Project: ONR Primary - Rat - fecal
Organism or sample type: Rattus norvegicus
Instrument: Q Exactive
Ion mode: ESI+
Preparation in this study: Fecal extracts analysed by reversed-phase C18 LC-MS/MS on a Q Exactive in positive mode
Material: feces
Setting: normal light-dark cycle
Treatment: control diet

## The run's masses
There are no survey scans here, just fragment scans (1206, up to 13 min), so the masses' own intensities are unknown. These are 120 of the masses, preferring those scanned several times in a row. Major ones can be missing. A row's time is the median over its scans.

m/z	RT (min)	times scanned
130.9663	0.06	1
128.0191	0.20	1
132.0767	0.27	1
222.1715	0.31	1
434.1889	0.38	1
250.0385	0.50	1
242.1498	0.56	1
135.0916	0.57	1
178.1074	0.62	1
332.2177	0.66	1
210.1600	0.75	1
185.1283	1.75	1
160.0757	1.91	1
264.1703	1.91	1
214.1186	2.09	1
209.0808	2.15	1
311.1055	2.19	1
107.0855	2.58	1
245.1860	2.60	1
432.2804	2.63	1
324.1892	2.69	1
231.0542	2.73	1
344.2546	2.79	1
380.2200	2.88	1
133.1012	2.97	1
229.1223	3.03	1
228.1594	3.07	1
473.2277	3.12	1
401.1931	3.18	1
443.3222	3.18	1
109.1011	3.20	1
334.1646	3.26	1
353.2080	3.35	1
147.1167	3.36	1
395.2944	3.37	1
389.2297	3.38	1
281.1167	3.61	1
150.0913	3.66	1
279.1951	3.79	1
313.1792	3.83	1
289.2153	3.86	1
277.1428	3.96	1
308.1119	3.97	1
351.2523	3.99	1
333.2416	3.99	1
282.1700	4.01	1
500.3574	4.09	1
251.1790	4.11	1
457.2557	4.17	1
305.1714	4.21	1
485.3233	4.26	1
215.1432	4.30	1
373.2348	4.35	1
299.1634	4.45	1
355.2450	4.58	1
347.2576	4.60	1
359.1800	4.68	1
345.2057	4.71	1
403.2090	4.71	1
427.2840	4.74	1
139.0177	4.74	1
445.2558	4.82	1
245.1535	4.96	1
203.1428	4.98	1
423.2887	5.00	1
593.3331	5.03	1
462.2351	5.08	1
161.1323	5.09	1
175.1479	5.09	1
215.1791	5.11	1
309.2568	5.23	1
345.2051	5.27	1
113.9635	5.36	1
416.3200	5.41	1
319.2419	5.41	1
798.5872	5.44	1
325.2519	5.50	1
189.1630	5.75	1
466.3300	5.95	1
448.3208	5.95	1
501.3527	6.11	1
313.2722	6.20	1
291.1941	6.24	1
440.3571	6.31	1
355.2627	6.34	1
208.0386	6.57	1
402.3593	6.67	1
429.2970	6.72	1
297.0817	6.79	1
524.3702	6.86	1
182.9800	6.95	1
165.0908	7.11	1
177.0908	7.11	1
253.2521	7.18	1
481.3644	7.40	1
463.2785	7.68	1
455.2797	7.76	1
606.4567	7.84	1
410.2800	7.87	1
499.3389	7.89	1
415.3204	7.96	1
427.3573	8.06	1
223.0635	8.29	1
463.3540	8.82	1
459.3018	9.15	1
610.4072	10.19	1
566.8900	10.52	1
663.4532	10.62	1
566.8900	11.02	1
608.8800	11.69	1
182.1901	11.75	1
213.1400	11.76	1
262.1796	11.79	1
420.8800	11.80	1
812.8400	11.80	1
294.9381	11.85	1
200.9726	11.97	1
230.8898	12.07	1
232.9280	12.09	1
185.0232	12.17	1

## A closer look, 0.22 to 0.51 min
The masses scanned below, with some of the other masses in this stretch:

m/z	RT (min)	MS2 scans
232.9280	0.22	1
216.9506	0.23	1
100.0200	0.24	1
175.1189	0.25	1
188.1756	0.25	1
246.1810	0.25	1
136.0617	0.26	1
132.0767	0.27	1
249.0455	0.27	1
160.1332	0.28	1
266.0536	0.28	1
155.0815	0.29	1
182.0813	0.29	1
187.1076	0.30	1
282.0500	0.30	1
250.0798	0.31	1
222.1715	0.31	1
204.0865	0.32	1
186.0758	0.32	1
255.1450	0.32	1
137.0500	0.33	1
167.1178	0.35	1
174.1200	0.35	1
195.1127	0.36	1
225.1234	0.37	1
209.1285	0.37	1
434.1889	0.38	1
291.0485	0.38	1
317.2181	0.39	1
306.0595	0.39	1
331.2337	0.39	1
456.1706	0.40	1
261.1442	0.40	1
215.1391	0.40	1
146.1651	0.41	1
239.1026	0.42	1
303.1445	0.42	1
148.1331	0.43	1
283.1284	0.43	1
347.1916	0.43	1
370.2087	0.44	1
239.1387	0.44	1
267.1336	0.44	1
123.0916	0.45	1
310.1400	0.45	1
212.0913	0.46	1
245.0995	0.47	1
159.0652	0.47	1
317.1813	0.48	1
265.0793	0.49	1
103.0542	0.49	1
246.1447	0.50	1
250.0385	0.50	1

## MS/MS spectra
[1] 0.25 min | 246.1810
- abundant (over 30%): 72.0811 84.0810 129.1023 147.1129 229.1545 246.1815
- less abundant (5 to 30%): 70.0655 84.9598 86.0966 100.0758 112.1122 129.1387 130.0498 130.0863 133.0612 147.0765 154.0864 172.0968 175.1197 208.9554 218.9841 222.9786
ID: Likely formula C11H23N3O3 ([M+H]+, ion C11H24N3O3+). Confidence 0.92. Likely class: Carboxylic acids and derivatives.
Possible structures for C11H23N3O3 [M+H]+ (probability): Valyllysine, CC(C)C(N)C(=O)NC(CCCCN)C(=O)O (0.39); Lysylvaline, CC(C)C(NC(=O)C(N)CCCCN)C(=O)O (0.05); not listed (0.56)
Assigned peaks: 246.1815 C11H24N3O3+ precursor; 229.1545 C11H21N2O3+; 172.0968 C8H14NO3+; 154.0864 C8H12NO2+; 147.1129 C6H15N2O2+; 147.0765 C5H11N2O3+; 133.0612 C4H9N2O3+; 130.0863 C6H12NO2+; 130.0498 C5H8NO3+; 129.1387 C7H17N2+; 129.1023 C6H13N2O+; 112.1122 C7H14N+; 100.0758 C5H10NO+; 86.0966 C5H12N+; 84.0810 C5H10N+; 72.0811 C4H10N+; 70.0655 C4H8N+

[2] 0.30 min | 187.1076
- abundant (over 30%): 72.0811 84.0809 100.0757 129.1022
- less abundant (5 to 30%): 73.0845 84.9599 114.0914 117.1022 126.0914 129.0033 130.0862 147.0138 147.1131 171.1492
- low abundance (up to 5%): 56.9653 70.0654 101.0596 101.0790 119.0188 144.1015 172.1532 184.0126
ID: Tentative composition C8H15N2O3+. Confidence 0.70. Likely class: Carboxylic acids and derivatives.
Assigned peaks: 130.0862 C6H12NO2+; 129.1022 C6H13N2O+; 126.0914 C7H12NO+; 117.1022 C5H13N2O+; 114.0914 C6H12NO+; 100.0757 C5H10NO+; 84.0809 C5H10N+; 72.0811 C4H10N+; 70.0654 C4H8N+

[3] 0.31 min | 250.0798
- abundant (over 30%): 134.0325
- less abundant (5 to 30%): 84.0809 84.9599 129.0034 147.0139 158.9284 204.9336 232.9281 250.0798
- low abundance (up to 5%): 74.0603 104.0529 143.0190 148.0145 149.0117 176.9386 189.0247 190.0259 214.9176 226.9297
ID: Likely formula C9H13N3O4 ([M+Na]+, ion C9H13N3NaO4+). Confidence 0.95.
Possible structures for C9H13N3O4 [M+Na]+ (probability): Deoxycytidine, N=c1ccn(C2CC(O)C(CO)O2)c(O)n1 (0.23); CC1OC(n2ccc(N)nc2=O)C(O)C1O (0.04); not listed (0.73)
Assigned peaks: 250.0798 C9H13N3NaO4+ precursor; 134.0325 C4H5N3NaO+; 84.0809 C5H10N+

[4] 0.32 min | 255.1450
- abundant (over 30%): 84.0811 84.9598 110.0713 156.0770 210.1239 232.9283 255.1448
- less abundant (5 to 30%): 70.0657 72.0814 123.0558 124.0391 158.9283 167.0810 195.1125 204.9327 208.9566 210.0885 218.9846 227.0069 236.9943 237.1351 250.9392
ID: Tentative composition C11H19N4O3+. Confidence 0.70.
Assigned peaks: 255.1448 C11H19N4O3+ precursor; 237.1351 C11H17N4O2+; 210.1239 C10H16N3O2+; 210.0885 C9H12N3O3+; 195.1125 C10H15N2O2+; 167.0810 C8H11N2O2+; 156.0770 C6H10N3O2+; 124.0391 C6H6NO2+; 123.0558 C6H7N2O+; 110.0713 C5H8N3+; 84.0811 C5H10N+; 72.0814 C4H10N+; 70.0657 C4H8N+

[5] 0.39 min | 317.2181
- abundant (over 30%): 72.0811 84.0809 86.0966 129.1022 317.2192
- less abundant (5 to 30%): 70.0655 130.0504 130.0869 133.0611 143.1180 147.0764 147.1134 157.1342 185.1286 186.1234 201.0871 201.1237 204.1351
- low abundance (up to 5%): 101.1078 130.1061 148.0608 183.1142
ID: Likely formula C14H28N4O4 ([M+H]+, ion C14H29N4O4+). Confidence 0.99. Likely class: Polypeptides.
Assigned peaks: 317.2192 C14H29N4O4+ precursor; 204.1351 C8H18N3O3+; 201.1237 C9H17N2O3+; 201.0871 C8H13N2O4+; 186.1234 C8H16N3O2+; 185.1286 C9H17N2O2+; 157.1342 C8H17N2O+; 147.1134 C6H15N2O2+; 147.0764 C5H11N2O3+; 143.1180 C7H15N2O+; 133.0611 C4H9N2O3+; 130.0869 C6H12NO2+; 130.0504 C5H8NO3+; 129.1022 C6H13N2O+; 101.1078 C5H13N2+; 86.0966 C5H12N+; 84.0809 C5H10N+; 72.0811 C4H10N+; 70.0655 C4H8N+

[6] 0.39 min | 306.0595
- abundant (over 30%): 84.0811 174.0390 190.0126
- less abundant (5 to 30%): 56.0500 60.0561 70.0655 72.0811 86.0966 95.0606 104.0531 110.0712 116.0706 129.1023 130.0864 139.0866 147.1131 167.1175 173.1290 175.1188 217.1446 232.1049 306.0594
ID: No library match. Candidate ion formulas, none certain: C8H13N5O6P+ 0.19. Low-mass fragments fit 116.0706 C5H10NO2+, 110.0712 C5H8N3+, 95.0606 C5H7N2+, 86.0966 C5H12N+, 84.0811 C5H10N+, 72.0811 C4H10N+, 70.0655 C4H8N+, 56.0500 C3H6N+. Commonly read as 86.0966 (leucine or isoleucine immonium), 84.0811 (lysine or pipecolate immonium), 70.0655 (proline immonium), though other structures fit.

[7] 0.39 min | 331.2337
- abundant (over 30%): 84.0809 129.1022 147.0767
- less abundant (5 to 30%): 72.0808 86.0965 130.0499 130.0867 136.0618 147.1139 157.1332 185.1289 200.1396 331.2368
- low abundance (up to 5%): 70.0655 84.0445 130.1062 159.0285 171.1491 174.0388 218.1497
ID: Tentatively Lys-Ala-Leu, CC(C)CC(NC(=O)C(C)NC(=O)C(N)CCCCN)C(=O)O or a related isomer (C15H30N4O4, [M+H]+). Confidence 0.52. Likely class: Polypeptides.
Assigned peaks: 331.2368 C15H31N4O4+ precursor; 218.1497 C9H20N3O3+; 200.1396 C9H18N3O2+; 185.1289 C9H17N2O2+; 171.1491 C9H19N2O+; 157.1332 C8H17N2O+; 147.0767 C5H11N2O3+; 130.0867 C6H12NO2+; 130.0499 C5H8NO3+; 129.1022 C6H13N2O+; 86.0965 C5H12N+; 84.0809 C5H10N+; 84.0445 C4H6NO+; 72.0808 C4H10N+; 70.0655 C4H8N+

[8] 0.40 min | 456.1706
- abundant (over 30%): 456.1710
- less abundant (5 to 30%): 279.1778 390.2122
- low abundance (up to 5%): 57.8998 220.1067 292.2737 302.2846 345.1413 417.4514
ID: Likely formula C17H31N5O4S2 ([M+Na]+, ion C17H31N5NaO4S2+). Another ion of the same compound would help confirm this. Confidence 0.81.
Assigned peaks: 456.1710 C17H31N5NaO4S2+ precursor; 390.2122 C17H29N5NaO4+; 345.1413 C14H25N4O2S2+; 279.1778 C12H24N4NaO2+; 220.1067 C9H15N3NaO2+

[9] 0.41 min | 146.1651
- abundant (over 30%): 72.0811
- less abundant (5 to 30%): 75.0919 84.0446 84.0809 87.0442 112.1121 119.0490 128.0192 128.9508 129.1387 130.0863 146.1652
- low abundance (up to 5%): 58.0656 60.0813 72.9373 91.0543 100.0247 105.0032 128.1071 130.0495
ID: [M+H]+ of C7H19N3, probably spermidine, NCCCCNCCCN. Confidence 0.88. Likely class: Organonitrogen compounds.
Possible structures for C7H19N3 [M+H]+ (probability): spermidine, NCCCCNCCCN (0.88); not listed (0.12)
Assigned peaks: 146.1652 C7H20N3+ precursor; 129.1387 C7H17N2+; 75.0919 C3H11N2+; 72.0811 C4H10N+ (piece *CCCCN); 60.0813 C3H10N+; 58.0656 C3H8N+

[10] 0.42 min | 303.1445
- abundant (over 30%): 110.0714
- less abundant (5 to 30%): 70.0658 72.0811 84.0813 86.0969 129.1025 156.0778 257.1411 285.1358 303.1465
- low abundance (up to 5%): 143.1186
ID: Tentatively Histidinyl-Phenylalanine, NC(Cc1cnc[nH]1)C(=O)NC(Cc1ccccc1)C(=O)O or a related isomer (C15H18N4O3, [M+H]+). Confidence 0.52. Likely class: Carboxylic acids and derivatives.
Possible structures for C15H18N4O3 [M+H]+ (probability): Histidinyl-Phenylalanine, NC(Cc1cnc[nH]1)C(=O)NC(Cc1ccccc1)C(=O)O (0.34); Phe-his, NC(Cc1ccccc1)C(=O)NC(Cc1cnc[nH]1)C(=O)O (0.05); not listed (0.61)
Assigned peaks: 303.1465 C15H19N4O3+ precursor; 285.1358 C15H17N4O2+; 257.1411 C14H17N4O+; 129.1025 C6H13N2O+; 110.0714 C5H8N3+; 86.0969 C5H12N+; 84.0813 C5H10N+; 72.0811 C4H10N+; 70.0658 C4H8N+

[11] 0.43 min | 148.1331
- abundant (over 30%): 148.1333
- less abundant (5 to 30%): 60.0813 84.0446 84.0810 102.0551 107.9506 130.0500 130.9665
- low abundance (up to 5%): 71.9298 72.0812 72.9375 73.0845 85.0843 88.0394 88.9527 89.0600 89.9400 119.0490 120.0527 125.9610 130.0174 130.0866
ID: Tentative composition C7H18NO2+.

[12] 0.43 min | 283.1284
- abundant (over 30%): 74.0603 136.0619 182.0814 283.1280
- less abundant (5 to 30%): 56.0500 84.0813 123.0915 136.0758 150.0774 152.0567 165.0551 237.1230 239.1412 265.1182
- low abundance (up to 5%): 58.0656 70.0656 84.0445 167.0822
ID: [M+H]+ of C13H18N2O5; probably Thr-Tyr, CC(O)C(N)C(=O)NC(Cc1ccc(O)cc1)C(=O)O or a near isomer. Confidence 0.76. Likely class: Carboxylic acids and derivatives.
Assigned peaks: 283.1280 C13H19N2O5+ precursor; 265.1182 C13H17N2O4+; 237.1230 C12H17N2O3+; 182.0814 C9H12NO3+; 167.0822 C8H11N2O2+; 165.0551 C9H9O3+; 136.0758 C8H10NO+; 123.0915 C7H11N2+; 84.0813 C5H10N+; 74.0603 C3H8NO+; 56.0500 C3H6N+

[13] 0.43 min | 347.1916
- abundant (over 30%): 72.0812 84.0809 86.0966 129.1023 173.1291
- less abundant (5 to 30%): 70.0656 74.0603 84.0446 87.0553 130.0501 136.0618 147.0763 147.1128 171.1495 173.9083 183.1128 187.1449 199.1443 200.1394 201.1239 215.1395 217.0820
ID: Tentative composition C14H27N4O6+. This scan alone may not settle the call. Confidence 0.72.
Possible structures for C14H26N4O6 [M+H]+ (probability): Ser-Gln-Ile, CCC(C)C(NC(=O)C(CCC(N)=O)NC(=O)C(N)CO)C(=O)O (0.08); Gln-Ser-Ile, CCC(C)C(NC(=O)C(CO)NC(=O)C(N)CCC(N)=O)C(=O)O (0.03); Ser-Gln-Leu, CC(C)CC(NC(=O)C(CCC(N)=O)NC(=O)C(N)CO)C(=O)O (0.03); not listed (0.86)
Assigned peaks: 217.0820 C8H13N2O5+; 215.1395 C10H19N2O3+; 201.1239 C9H17N2O3+; 200.1394 C9H18N3O2+; 199.1443 C10H19N2O2+; 187.1449 C9H19N2O2+; 183.1128 C9H15N2O2+; 173.1291 C8H17N2O2+; 171.1495 C9H19N2O+; 147.1128 C6H15N2O2+; 147.0763 C5H11N2O3+; 130.0501 C5H8NO3+; 129.1023 C6H13N2O+; 87.0553 C3H7N2O+; 86.0966 C5H12N+; 84.0809 C5H10N+; 84.0446 C4H6NO+; 74.0603 C3H8NO+; 72.0812 C4H10N+; 70.0656 C4H8N+

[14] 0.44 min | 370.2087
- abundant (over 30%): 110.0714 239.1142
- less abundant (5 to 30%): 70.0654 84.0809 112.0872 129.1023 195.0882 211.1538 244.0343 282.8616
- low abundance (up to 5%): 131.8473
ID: Tentatively CCC(C)C(NC(=O)C(N)Cc1cnc[nH]1)C(=O)NC(C(=O)O)C(C)O or a related isomer (C16H27N5O5, [M+H]+). Confidence 0.51. Likely class: Polypeptides.
Assigned peaks: 239.1142 C10H15N4O3+; 195.0882 C8H11N4O2+; 129.1023 C6H13N2O+; 112.0872 C5H10N3+; 110.0714 C5H8N3+; 84.0809 C5H10N+; 70.0654 C4H8N+

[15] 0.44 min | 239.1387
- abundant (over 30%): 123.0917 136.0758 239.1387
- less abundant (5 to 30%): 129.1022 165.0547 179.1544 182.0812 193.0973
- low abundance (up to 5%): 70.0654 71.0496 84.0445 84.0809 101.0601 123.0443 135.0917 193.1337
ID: Tentatively NCCCNC(Cc1ccc(O)cc1)C(=O)O or a related isomer (C12H18N2O3, [M+H]+). Confidence 0.50.
Possible structures for C12H18N2O3 [M+H]+ (probability): NCCCNC(Cc1ccc(O)cc1)C(=O)O (0.38); not listed (0.62)
Assigned peaks: 239.1387 C12H19N2O3+ precursor; 193.1337 C11H17N2O+; 193.0973 C10H13N2O2+; 182.0812 C9H12NO3+; 165.0547 C9H9O3+; 136.0758 C8H10NO+; 135.0917 C8H11N2+; 129.1022 C6H13N2O+; 123.0917 C7H11N2+; 123.0443 C7H7O2+; 101.0601 C5H9O2+; 84.0809 C5H10N+; 84.0445 C4H6NO+; 71.0496 C4H7O+; 70.0654 C4H8N+

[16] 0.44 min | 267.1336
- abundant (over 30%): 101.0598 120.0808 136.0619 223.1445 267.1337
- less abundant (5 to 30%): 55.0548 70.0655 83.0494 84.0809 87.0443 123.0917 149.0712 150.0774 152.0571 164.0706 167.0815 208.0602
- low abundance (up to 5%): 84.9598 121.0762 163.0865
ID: Tentative composition C13H19N2O4+. Another ion of the same compound would help confirm this. Confidence 0.83.
Assigned peaks: 267.1337 C13H19N2O4+ precursor; 223.1445 C12H19N2O2+; 208.0602 C10H10NO4+; 167.0815 C8H11N2O2+; 164.0706 C9H10NO2+; 163.0865 C9H11N2O+; 149.0712 C8H9N2O+; 123.0917 C7H11N2+; 121.0762 C7H9N2+; 120.0808 C8H10N+; 101.0598 C5H9O2+; 87.0443 C4H7O2+; 84.0809 C5H10N+; 83.0494 C5H7O+; 70.0655 C4H8N+; 55.0548 C4H7+

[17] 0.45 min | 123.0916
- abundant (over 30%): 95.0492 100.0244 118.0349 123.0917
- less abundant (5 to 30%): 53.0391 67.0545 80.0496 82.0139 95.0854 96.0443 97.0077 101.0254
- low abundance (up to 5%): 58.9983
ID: Tentative composition C7H11N2+. This scan alone may not settle the call. Much of the strong signal is not assigned to this ion.

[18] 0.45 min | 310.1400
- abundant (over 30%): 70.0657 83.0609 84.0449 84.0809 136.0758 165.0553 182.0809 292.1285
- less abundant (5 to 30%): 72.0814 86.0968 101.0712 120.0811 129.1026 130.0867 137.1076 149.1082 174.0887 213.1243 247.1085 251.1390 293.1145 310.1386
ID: Tentatively Gln-Tyr, NC(=O)CCC(N)C(=O)NC(Cc1ccc(O)cc1)C(=O)O or a related isomer (C14H19N3O5, [M+H]+). Confidence 0.55. Likely class: Carboxylic acids and derivatives.
Assigned peaks: 310.1386 C14H20N3O5+ precursor; 293.1145 C14H17N2O5+; 292.1285 C14H18N3O4+; 251.1390 C13H19N2O3+; 247.1085 C13H15N2O3+; 213.1243 C10H17N2O3+; 182.0809 C9H12NO3+; 165.0553 C9H9O3+; 149.1082 C9H13N2+; 137.1076 C8H13N2+; 136.0758 C8H10NO+; 130.0867 C6H12NO2+; 129.1026 C6H13N2O+; 120.0811 C8H10N+; 101.0712 C4H9N2O+; 86.0968 C5H12N+; 84.0809 C5H10N+; 84.0449 C4H6NO+; 83.0609 C4H7N2+; 72.0814 C4H10N+; 70.0657 C4H8N+

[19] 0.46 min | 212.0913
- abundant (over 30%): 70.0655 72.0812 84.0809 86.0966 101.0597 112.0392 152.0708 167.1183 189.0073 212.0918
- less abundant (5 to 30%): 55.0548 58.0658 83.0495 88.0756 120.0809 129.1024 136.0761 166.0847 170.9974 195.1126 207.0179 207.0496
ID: Likely formula C10H13NO4 ([M+H]+, ion C10H14NO4+). Confidence 0.79.
Assigned peaks: 212.0918 C10H14NO4+ precursor; 152.0708 C8H10NO2+; 136.0761 C8H10NO+; 120.0809 C8H10N+; 112.0392 C5H6NO2+; 101.0597 C5H9O2+; 88.0756 C4H10NO+; 84.0809 C5H10N+; 83.0495 C5H7O+; 72.0812 C4H10N+; 70.0655 C4H8N+; 58.0658 C3H8N+; 55.0548 C4H7+

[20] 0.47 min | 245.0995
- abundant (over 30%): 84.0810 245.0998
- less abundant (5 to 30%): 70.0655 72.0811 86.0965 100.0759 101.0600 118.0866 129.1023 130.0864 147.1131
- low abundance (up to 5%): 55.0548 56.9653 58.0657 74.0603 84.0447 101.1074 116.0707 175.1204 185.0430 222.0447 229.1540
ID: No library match. No formula scored well. Low-mass fragments fit 116.0707 C5H10NO2+, 101.0600 C5H9O2+, 100.0759 C5H10NO+, 86.0965 C5H12N+, 84.0810 C5H10N+, 84.0447 C4H6NO+, 72.0811 C4H10N+, 70.0655 C4H8N+, 58.0657 C3H8N+. Commonly read as 86.0965 (leucine or isoleucine immonium), 84.0810 (lysine or pipecolate immonium), 70.0655 (proline immonium), though other structures fit.

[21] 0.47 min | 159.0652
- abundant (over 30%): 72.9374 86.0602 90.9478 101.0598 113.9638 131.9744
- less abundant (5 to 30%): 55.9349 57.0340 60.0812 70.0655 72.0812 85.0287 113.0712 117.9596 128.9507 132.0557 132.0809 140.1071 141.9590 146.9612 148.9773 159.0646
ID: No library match. No formula scored well. Losses from the precursor: HCN to 132.0557. Low-mass fragments fit 113.0712 C5H9N2O+, 86.0602 C4H8NO+, 85.0287 C4H5O2+, 57.0340 C3H5O+.

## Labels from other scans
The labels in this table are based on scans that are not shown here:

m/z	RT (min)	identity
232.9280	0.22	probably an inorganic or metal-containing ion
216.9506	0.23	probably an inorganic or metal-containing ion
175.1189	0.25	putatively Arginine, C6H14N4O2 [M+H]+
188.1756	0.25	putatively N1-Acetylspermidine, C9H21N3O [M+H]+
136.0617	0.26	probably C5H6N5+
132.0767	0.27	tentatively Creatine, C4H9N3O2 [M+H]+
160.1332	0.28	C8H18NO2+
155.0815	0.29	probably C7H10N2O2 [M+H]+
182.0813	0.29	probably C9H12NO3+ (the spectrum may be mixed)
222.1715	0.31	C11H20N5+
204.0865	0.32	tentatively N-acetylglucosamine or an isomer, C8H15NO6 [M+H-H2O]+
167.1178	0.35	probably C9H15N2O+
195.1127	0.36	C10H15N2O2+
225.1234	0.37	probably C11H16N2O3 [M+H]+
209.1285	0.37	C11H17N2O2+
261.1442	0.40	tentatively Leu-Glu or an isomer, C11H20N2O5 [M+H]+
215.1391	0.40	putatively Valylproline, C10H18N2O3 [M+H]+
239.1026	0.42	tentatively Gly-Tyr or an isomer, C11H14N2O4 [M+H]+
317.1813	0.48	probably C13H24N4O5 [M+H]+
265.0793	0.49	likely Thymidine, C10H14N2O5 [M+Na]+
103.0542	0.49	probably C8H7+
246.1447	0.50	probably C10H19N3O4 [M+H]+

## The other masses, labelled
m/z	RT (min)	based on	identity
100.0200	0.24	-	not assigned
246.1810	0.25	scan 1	probably C11H23N3O3 [M+H]+
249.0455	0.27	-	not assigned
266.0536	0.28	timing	probably [M+K]+ of the molecule that gives 250.0798 (C9H13N3O4)
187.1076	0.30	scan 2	tentatively C8H15N2O3+
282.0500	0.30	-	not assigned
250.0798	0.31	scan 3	probably C9H13N3O4 [M+Na]+
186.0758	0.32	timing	probably [M+H-2H2O]+ of the molecule that gives 204.0865 (tentatively N-acetylglucosamine or an isomer)
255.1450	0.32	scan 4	tentatively C11H19N4O3+
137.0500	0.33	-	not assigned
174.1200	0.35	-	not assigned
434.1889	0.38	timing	probably [M+H]+ of the molecule that gives 456.1706 (C17H31N5O4S2)
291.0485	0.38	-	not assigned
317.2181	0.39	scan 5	probably C14H28N4O4 [M+H]+
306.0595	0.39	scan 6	not assigned
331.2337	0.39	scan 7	tentatively Lys-Ala-Leu or an isomer, C15H30N4O4 [M+H]+
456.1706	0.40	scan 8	probably C17H31N5O4S2 [M+Na]+
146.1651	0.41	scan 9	likely spermidine, C7H19N3 [M+H]+
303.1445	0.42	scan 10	tentatively Histidinyl-Phenylalanine or an isomer, C15H18N4O3 [M+H]+
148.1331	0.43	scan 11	tentatively C7H18NO2+
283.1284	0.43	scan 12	likely Thr-Tyr or an isomer, C13H18N2O5 [M+H]+
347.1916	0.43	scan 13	tentatively C14H27N4O6+
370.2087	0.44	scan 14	tentatively CCC(C)C(NC(=O)C(N)Cc1cnc[nH]1)C(=O)NC(C(=O)O)C(C)O or an isomer, C16H27N5O5 [M+H]+
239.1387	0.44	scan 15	tentatively NCCCNC(Cc1ccc(O)cc1)C(=O)O or an isomer, C12H18N2O3 [M+H]+
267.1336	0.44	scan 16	tentatively C13H19N2O4+
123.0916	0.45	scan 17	tentatively C7H11N2+ (the spectrum may be mixed)
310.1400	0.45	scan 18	tentatively Gln-Tyr or an isomer, C14H19N3O5 [M+H]+
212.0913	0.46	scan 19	probably C10H13NO4 [M+H]+
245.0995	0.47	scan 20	not assigned
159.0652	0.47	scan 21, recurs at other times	not assigned (perhaps background, or a peak's tail)
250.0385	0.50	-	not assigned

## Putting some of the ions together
- At 0.31 min, 2 masses probably come from one molecule, C9H13N3O4: 250.0798 [M+Na]+ and 266.0536 [M+K]+.
- At 0.32 min, 2 masses probably come from one molecule, tentatively N-acetylglucosamine or an isomer (C8H15NO6): 204.0865 [M+H-H2O]+ and 186.0758 [M+H-2H2O]+.
- At 0.40 min, 2 masses probably come from one molecule, C17H31N5O4S2: 456.1706 [M+Na]+ and 434.1889 [M+H]+.